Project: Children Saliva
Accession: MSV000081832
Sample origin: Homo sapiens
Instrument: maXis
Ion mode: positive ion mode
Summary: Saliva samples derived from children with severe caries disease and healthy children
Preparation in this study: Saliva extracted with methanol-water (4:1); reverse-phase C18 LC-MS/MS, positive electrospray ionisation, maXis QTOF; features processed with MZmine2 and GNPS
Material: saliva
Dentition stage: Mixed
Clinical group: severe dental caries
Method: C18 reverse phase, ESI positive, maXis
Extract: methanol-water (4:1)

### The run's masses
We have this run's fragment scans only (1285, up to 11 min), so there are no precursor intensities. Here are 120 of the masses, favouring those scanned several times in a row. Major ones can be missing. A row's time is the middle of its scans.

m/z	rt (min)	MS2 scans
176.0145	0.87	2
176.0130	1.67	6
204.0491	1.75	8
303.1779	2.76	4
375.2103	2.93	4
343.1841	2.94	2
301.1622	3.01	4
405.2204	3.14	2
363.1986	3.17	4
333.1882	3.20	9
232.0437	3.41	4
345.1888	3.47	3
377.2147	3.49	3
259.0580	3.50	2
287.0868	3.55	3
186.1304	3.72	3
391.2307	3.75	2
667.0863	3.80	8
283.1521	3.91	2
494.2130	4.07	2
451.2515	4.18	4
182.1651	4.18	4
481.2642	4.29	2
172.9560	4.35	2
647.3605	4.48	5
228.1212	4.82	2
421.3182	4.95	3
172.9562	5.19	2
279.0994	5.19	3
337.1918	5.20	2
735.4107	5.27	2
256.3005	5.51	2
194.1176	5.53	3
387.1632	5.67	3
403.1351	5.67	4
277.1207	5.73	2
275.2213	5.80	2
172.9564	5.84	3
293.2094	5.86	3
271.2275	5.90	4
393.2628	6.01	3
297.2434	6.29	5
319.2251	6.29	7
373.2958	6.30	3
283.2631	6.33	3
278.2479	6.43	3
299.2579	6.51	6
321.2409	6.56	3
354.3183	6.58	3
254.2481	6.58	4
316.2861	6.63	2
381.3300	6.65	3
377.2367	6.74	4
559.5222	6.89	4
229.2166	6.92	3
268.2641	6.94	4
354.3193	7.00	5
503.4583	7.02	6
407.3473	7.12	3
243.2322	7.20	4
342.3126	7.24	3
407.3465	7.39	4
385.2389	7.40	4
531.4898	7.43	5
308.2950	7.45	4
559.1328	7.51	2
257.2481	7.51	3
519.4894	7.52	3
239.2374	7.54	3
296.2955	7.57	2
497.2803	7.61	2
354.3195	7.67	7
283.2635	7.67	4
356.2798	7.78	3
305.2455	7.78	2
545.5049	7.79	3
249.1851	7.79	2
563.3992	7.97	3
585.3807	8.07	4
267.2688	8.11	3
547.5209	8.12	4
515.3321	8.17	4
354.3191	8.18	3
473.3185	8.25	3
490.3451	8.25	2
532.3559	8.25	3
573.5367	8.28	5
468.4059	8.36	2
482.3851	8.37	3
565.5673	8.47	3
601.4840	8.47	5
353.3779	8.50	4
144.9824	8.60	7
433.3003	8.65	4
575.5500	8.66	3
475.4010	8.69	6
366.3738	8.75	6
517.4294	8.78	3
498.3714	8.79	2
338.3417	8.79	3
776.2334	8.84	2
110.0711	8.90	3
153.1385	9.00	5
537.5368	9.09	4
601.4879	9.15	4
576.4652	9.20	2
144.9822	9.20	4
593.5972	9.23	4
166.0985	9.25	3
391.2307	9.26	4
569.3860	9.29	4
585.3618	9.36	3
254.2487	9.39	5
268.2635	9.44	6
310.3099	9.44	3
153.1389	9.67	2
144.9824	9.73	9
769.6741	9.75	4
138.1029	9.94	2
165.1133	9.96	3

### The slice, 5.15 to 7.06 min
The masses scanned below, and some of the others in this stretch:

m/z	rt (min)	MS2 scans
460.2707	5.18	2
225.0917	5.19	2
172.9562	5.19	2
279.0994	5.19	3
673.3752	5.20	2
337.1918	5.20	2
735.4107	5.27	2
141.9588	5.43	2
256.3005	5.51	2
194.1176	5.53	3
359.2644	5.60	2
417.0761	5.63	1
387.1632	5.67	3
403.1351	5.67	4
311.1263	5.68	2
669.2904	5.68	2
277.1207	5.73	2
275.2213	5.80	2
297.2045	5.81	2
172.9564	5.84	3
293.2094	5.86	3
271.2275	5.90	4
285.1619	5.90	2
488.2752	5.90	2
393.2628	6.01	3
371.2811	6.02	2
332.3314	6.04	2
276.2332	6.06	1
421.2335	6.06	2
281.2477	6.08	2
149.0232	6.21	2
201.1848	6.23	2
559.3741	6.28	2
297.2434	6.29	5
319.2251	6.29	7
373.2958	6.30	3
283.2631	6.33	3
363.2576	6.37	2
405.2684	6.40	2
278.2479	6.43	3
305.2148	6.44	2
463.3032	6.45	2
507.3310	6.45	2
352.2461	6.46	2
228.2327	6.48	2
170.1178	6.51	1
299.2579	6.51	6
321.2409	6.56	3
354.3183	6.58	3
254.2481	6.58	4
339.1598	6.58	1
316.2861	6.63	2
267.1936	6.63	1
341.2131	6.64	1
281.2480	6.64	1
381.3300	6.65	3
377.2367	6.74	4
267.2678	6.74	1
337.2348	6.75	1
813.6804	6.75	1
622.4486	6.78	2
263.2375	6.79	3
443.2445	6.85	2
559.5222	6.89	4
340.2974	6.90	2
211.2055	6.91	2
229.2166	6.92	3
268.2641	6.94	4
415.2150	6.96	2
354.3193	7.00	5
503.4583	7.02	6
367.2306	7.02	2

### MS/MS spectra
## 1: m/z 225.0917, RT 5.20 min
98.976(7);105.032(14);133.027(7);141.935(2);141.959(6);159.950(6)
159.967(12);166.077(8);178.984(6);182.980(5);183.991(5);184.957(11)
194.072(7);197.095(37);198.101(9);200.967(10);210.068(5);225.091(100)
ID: Fragment formulas: 197.095 C14H13O+, 105.032 C7H5O+. Best ion formula, uncertain: C15H13O2+. (p = 0.75).
Structure candidates for C15H12O2 [M+H]+, most likely first: 1-methyl-4a,9a-dihydroanthracene-9,10-dione, CC1=CC=CC2C(=O)c3ccccc3C(=O)C12 (0.13) | something else (0.87)

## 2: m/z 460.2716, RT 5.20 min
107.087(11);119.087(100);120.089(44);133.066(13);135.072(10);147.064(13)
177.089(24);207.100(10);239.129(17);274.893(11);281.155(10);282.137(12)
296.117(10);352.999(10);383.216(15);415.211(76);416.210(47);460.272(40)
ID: Ion C27H34N5O2+, likely [M+H]+ of C27H33N5O2; structure open. (p = 0.76)

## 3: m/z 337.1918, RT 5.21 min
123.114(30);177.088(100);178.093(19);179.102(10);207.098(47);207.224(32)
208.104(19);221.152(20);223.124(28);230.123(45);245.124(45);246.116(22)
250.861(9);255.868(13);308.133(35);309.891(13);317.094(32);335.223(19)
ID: Best ion formula, uncertain: C21H25N2O2+. Much of the strong signal is not assigned to this ion.

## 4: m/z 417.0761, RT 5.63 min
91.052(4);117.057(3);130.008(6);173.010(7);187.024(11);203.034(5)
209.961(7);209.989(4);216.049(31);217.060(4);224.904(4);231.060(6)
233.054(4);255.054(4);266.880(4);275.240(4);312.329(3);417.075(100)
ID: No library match. Candidate ion formulas, none certain: C19H17N2O7S+, score 0.12.

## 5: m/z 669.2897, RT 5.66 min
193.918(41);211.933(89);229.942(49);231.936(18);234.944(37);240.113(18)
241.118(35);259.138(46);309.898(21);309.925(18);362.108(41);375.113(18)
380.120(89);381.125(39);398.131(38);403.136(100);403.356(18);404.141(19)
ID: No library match. Formula: undetermined.

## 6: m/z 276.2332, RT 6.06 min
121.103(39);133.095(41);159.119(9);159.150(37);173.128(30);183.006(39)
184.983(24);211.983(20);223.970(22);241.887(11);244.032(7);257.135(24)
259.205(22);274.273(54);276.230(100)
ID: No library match. Formula: undetermined. Mass differences fit NH3 to 259.205.

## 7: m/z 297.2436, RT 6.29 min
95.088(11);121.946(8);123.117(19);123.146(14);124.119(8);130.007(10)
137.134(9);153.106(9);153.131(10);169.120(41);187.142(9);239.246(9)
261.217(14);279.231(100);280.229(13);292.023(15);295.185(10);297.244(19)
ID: Assigned product ions: 279.231 C18H31O2+, 123.117 C9H15+. Ion formula C18H33O3+; adduct and structure open. (p = 0.99)

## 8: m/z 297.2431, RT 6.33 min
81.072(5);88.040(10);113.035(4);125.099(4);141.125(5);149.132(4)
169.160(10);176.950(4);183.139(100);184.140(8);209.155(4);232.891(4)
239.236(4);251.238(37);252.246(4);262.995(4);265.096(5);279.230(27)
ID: Ion formula C18H33O3+; adduct and structure open. (p = 1.00)

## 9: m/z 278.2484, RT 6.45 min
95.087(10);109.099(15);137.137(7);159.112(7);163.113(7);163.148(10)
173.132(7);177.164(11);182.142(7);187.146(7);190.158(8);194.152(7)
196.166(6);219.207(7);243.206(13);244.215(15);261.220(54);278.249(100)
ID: Fragments: 261.220 C18H29O+, 177.164 C13H21+, 163.148 C12H19+. Ion formula C18H32NO+; adduct and structure open.

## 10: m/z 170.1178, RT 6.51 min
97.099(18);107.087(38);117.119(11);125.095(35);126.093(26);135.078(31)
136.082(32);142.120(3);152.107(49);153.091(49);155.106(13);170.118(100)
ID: Best ion formula, uncertain: C9H16NO2+. This spectrum alone may not be enough to confirm it.

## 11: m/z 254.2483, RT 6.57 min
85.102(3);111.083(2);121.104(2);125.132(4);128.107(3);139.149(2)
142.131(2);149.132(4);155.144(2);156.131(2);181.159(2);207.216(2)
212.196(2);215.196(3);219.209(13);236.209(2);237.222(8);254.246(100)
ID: Ion formula C16H32NO+; adduct and structure open. (p = 0.97)

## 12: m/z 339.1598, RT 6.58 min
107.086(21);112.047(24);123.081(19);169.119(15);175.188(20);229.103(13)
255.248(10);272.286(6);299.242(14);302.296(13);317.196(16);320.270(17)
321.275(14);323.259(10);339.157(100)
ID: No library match. Formula: undetermined. By mass alone: 123.081 C8H11O+, 107.086 C8H11+.

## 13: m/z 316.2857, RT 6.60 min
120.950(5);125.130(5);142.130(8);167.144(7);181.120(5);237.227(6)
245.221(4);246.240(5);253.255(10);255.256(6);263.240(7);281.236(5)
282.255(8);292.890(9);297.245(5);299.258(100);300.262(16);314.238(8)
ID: Ion C18H38NO3+, likely [M+NH4]+ of C18H34O3; structure open. (p = 0.81).
Structure candidates for C18H34O3 [M+NH4]+, most likely first: FA 18:1+1O, CCCCCCCCC1OC1CCCCCCCC(=O)O (0.44) | 12-Oxooctadecanoic acid, CCCCCCC(=O)CCCCCCCCCCC(=O)O (0.11) | 10-Oxooctadecanoic acid, CCCCCCCCC(=O)CCCCCCCCC(=O)O (0.07) | something else (0.38)

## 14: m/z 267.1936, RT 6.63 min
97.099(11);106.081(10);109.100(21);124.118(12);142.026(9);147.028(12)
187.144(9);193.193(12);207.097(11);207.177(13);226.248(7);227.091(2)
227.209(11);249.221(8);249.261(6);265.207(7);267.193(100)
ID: Best ion formula, uncertain: C14H28NaO3+.

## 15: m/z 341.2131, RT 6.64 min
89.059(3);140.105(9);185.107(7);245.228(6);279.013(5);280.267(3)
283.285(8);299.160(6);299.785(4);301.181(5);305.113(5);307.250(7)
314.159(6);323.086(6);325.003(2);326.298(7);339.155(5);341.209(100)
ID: Best ion formula, uncertain: C22H29O3+. A better scan would help confirm this.

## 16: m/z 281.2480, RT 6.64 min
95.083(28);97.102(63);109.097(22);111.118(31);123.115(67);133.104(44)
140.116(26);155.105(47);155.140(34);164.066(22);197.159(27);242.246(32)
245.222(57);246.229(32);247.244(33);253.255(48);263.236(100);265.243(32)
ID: Ion formula C18H33O2+; adduct and structure open. Much of the strong signal is not assigned to this ion.

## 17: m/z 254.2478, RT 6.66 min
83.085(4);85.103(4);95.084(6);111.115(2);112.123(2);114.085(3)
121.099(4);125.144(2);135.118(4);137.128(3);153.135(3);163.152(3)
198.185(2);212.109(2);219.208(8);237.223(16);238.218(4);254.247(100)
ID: Assigned ions: 237.223 C16H29O+, 198.185 C12H24NO+, 83.085 C6H11+. Ion formula C16H32NO+; adduct and structure open.

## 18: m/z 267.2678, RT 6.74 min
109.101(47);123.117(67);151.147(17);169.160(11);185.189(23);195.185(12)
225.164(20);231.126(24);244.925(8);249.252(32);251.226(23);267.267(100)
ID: Peaks explained: 185.189 C12H25O+, 151.147 C11H19+, 123.117 C9H15+, 109.101 C8H13+. Ion formula C18H35O+; adduct and structure open. (p = 0.92)

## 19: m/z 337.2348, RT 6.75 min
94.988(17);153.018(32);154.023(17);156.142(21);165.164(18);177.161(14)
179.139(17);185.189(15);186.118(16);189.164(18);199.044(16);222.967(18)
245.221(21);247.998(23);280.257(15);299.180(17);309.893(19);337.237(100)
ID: Best ion formula, uncertain: C18H34NaO4+. A better scan would help confirm this.

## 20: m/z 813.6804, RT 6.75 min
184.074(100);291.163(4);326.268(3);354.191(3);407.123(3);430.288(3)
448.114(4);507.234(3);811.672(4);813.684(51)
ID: Tentatively the lipid SM 42:2;O2 (C47H93N2O6P, [M+H]+). A better scan would help confirm this. (p = 0.63)

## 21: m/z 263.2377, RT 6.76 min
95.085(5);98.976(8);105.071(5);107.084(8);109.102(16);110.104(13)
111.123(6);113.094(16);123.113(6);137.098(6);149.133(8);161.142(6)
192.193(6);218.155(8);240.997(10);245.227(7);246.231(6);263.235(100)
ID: Best ion formula, uncertain: C18H31O+.

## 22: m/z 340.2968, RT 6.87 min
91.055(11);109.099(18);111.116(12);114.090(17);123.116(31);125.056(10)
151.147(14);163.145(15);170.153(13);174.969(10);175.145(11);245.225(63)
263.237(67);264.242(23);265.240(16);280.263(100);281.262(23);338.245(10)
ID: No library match. Candidate ion formulas, none certain: C19H38N3O2+, score 0.23. By mass alone: 123.116 C9H15+, 111.116 C8H15+, 91.055 C7H7+.

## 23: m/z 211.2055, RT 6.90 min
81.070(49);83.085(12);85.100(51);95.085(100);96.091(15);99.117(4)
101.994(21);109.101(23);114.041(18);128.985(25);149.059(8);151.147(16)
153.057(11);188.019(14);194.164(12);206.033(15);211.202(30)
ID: Ion formula C14H27O+; adduct and structure open. (p = 0.93)

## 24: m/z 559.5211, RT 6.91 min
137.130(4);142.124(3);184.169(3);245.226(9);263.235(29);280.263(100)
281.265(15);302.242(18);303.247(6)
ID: Best ion formula, uncertain: C36H67N2O2+. This ion alone may not settle the call. (p = 0.82)

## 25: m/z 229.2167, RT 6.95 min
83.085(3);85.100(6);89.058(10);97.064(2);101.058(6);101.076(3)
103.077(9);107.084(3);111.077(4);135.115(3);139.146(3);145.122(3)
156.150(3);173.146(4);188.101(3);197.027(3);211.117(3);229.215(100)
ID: Peaks explained: 145.122 C8H17O2+, 85.100 C6H13+, 83.085 C6H11+. Ion C14H29O2+, likely [M+H]+ of C14H28O2; structure open.

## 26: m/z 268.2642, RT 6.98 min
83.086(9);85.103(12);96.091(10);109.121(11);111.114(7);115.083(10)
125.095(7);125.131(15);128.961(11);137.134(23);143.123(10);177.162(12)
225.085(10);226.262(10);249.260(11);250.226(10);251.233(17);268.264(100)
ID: Best ion formula, uncertain: C17H34NO+.

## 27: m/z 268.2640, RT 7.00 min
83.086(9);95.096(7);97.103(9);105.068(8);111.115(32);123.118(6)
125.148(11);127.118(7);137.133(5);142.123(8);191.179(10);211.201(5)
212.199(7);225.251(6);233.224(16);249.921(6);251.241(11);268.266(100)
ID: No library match. Formula: undetermined. By mass alone: 137.133 C10H17+, 83.086 C6H11+.

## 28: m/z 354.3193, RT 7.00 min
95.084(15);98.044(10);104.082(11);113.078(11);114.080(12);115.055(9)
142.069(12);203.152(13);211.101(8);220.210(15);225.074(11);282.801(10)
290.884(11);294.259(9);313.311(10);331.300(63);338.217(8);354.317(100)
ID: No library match. Formula: undetermined. By mass alone: 115.055 C9H7+, 104.082 C3H10N3O+.

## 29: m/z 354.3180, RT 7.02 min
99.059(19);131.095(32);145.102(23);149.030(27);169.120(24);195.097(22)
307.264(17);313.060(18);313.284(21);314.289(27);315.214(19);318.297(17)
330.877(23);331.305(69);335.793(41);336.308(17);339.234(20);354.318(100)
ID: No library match. Formula: undetermined. Mass differences fit H2O to 336.308, 2 H2O to 318.297. By mass alone: 145.102 C11H13+.

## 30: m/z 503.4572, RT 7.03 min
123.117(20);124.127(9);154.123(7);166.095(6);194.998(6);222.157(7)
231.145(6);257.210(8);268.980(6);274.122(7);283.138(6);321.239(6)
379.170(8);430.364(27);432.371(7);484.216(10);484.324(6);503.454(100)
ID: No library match. Formula: undetermined. By mass alone: 154.123 C9H16NO+, 123.117 C9H15+.

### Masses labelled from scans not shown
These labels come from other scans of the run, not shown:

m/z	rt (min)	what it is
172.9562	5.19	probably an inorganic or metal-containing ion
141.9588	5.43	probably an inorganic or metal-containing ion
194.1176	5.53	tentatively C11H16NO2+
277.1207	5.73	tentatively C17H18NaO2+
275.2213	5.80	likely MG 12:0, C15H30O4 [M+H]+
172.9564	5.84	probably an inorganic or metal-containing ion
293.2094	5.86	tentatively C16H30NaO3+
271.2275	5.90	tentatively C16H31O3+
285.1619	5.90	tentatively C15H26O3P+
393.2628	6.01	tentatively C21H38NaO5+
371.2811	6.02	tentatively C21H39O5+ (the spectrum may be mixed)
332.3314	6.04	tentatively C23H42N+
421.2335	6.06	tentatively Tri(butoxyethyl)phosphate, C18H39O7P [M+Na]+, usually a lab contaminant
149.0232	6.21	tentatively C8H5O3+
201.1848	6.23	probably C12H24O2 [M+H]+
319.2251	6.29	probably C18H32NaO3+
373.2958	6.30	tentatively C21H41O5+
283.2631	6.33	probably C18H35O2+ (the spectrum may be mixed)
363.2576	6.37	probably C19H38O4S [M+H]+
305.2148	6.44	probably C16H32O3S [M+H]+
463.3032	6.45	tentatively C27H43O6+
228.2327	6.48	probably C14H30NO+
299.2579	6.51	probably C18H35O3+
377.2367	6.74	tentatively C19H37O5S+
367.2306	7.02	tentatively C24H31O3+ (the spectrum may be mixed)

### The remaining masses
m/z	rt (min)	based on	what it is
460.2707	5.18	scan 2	probably C27H33N5O2 [M+H]+
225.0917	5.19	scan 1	tentatively C15H13O2+
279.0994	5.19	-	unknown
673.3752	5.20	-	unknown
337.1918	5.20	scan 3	tentatively C21H25N2O2+ (the spectrum may be mixed)
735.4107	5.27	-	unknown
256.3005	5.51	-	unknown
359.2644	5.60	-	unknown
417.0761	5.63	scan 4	unknown
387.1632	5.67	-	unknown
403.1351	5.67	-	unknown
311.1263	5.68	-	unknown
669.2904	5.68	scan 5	unknown
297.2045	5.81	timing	probably [M+Na]+ of the molecule that gives 275.2213 (likely MG 12:0)
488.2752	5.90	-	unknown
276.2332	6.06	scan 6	unknown
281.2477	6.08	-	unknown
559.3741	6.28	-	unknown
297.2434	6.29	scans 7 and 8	C18H33O3+
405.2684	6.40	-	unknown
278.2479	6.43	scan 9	probably C18H32NO+
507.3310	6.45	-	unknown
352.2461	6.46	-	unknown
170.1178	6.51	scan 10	tentatively C9H16NO2+
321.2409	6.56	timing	probably [M+Na]+ of the molecule that gives 316.2861 (C18H34O3)
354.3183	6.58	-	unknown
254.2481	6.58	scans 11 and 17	C16H32NO+
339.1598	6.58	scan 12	unknown
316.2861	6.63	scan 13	probably C18H34O3 [M+NH4]+
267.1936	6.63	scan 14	tentatively C14H28NaO3+
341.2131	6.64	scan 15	tentatively C22H29O3+
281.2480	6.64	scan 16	probably C18H33O2+ (the spectrum may be mixed)
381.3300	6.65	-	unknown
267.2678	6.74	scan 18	C18H35O+
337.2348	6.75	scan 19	tentatively C18H34NaO4+
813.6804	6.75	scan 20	tentatively SM 42:2;O2, C47H93N2O6P [M+H]+
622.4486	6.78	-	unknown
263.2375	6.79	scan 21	tentatively C18H31O+
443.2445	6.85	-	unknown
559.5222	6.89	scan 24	tentatively C36H67N2O2+
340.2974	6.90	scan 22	unknown
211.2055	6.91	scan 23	C14H27O+
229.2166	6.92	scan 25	probably C14H28O2 [M+H]+
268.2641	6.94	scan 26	tentatively C17H34NO+
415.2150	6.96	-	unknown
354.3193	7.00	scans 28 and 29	unknown
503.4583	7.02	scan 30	unknown

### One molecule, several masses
- At 5.80 min, 2 masses probably come from one molecule, likely MG 12:0 (C15H30O4): 275.2213 [M+H]+ and 297.2045 [M+Na]+.
- At 6.63 min, 2 masses probably come from one molecule, C18H34O3: 316.2861 [M+NH4]+ and 321.2409 [M+Na]+.